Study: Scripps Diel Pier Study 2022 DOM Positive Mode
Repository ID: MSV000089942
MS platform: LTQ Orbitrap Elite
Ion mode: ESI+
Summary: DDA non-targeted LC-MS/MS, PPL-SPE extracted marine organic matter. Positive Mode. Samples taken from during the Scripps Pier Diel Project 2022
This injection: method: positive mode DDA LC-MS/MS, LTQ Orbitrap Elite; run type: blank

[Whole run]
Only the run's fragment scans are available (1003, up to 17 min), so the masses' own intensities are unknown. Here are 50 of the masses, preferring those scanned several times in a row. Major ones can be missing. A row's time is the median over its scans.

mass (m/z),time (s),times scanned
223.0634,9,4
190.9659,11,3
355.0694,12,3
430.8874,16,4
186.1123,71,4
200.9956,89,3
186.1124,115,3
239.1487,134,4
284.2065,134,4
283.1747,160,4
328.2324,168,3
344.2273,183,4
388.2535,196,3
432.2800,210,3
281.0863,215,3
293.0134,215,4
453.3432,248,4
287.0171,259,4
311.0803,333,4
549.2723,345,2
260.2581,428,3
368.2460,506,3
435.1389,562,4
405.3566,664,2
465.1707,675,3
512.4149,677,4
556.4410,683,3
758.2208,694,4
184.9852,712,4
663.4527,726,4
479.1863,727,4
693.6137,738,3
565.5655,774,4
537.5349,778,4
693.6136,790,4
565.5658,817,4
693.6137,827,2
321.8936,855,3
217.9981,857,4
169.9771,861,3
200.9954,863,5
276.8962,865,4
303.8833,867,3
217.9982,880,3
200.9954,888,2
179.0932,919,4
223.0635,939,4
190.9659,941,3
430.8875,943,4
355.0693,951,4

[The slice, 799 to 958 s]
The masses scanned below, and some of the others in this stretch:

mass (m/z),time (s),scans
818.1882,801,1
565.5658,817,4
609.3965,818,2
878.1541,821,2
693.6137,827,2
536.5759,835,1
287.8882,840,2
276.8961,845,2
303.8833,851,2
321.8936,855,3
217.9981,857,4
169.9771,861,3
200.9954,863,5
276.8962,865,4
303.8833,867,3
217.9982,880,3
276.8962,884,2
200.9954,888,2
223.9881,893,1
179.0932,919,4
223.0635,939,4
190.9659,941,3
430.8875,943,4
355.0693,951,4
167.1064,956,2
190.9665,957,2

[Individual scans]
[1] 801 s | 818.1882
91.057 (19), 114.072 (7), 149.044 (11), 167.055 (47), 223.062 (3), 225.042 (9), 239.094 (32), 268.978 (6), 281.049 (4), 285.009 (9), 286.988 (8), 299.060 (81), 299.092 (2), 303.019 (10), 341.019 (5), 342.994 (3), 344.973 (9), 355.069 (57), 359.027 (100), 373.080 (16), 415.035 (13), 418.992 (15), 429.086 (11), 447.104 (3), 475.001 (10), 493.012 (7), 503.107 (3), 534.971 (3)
Likely siloxane background ion.

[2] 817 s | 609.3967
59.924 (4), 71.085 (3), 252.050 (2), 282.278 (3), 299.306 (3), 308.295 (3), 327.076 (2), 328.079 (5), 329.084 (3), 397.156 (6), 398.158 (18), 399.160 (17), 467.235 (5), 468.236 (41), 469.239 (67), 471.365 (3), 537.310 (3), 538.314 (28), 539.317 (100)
Tentative composition C38H56O4P+. The selected precursor is its M+2 isotope peak.

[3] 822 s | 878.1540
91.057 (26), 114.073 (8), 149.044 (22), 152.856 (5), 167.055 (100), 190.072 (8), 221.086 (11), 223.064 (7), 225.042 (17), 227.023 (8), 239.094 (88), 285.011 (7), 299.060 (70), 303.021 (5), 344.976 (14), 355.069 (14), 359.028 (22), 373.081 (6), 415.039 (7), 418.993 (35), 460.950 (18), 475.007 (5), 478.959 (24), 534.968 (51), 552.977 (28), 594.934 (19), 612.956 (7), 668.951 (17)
Likely siloxane background ion.

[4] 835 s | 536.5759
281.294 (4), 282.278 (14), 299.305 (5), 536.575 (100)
Tentative composition C36H74NO+.
Ranked candidates for C36H73NO [M+H]+:
N-hexadecylicosanamide, CCCCCCCCCCCCCCCCCCCC(=O)NCCCCCCCCCCCCCCCC: 0.16
N-octadecyloctadecanamide, CCCCCCCCCCCCCCCCCCNC(=O)CCCCCCCCCCCCCCCCC: 0.04
N-octadecyloctadecan-1-imine oxide, CCCCCCCCCCCCCCCCCC=[N+]([O-])CCCCCCCCCCCCCCCCCC: 0.03
something else: 0.77

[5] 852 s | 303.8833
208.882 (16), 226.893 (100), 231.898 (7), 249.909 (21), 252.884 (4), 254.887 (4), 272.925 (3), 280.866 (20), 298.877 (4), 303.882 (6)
Likely inorganic or metal-containing ion.

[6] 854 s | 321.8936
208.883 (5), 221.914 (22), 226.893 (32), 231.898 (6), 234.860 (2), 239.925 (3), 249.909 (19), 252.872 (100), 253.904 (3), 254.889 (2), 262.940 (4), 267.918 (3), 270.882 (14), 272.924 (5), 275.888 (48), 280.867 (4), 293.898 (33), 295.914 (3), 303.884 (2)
Likely inorganic or metal-containing ion.

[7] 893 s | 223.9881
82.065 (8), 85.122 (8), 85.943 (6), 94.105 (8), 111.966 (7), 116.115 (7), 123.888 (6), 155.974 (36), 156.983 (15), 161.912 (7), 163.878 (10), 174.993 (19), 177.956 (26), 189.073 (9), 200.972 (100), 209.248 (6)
Likely inorganic or metal-containing ion.

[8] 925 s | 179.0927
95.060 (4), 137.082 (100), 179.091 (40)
The ion is C8H11N4O+.

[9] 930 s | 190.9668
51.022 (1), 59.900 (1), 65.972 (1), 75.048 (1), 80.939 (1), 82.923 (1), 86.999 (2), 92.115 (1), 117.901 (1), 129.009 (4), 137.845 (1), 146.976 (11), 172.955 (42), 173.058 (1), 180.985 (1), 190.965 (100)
Assigned ions: 172.955 C7H3Cl2O+, 146.976 C6H5Cl2+. Likely formula C7H4Cl2O2 ([M+H]+, ion C7H5Cl2O2+).
Ranked candidates for C7H4Cl2O2 [M+H]+:
2,4-Dichlorobenzoic acid, O=C(O)c1ccc(Cl)cc1Cl: 0.32
2,6-dichlorobenzoic acid, O=C(O)c1c(Cl)cccc1Cl: 0.10
2,5-dichlorobenzoic acid, O=C(O)c1cc(Cl)ccc1Cl: 0.09
3,4-dichlorobenzoic acid, O=C(O)c1ccc(Cl)c(Cl)c1: 0.05
2,3-dichlorobenzoic acid, O=C(O)c1cccc(Cl)c1Cl: 0.05
something else: 0.39

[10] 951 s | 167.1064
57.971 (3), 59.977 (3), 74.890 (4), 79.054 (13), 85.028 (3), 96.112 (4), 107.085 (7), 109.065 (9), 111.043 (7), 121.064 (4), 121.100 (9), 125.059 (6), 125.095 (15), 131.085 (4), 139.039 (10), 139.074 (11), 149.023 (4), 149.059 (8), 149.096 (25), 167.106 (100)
Fragment formulas: 149.096 C10H13O+, 139.074 C8H11O2+, 125.095 C8H13O+, 79.054 C6H7+. The ion is C10H15O2+.

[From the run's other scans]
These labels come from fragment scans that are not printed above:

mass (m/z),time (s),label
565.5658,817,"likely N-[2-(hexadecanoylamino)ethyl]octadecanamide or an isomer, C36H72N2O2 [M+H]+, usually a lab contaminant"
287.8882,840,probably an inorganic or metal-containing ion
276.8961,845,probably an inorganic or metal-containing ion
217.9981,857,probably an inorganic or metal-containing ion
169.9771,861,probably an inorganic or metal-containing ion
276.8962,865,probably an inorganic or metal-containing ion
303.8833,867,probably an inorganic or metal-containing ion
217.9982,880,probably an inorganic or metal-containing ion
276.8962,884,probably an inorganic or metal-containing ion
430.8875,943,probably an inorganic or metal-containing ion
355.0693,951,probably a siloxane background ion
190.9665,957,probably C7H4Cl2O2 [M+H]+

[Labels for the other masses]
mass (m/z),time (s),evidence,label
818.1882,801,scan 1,probably a siloxane background ion
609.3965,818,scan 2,perhaps an isotope peak of C38H56O4P+
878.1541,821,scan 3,probably a siloxane background ion
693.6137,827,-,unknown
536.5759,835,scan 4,tentatively C36H74NO+
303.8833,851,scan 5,probably an inorganic or metal-containing ion
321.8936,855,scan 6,probably an inorganic or metal-containing ion
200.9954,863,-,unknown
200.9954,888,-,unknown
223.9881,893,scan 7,probably an inorganic or metal-containing ion
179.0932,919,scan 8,C8H11N4O+
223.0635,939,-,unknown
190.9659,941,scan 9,probably C7H4Cl2O2 [M+H]+
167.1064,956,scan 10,C10H15O2+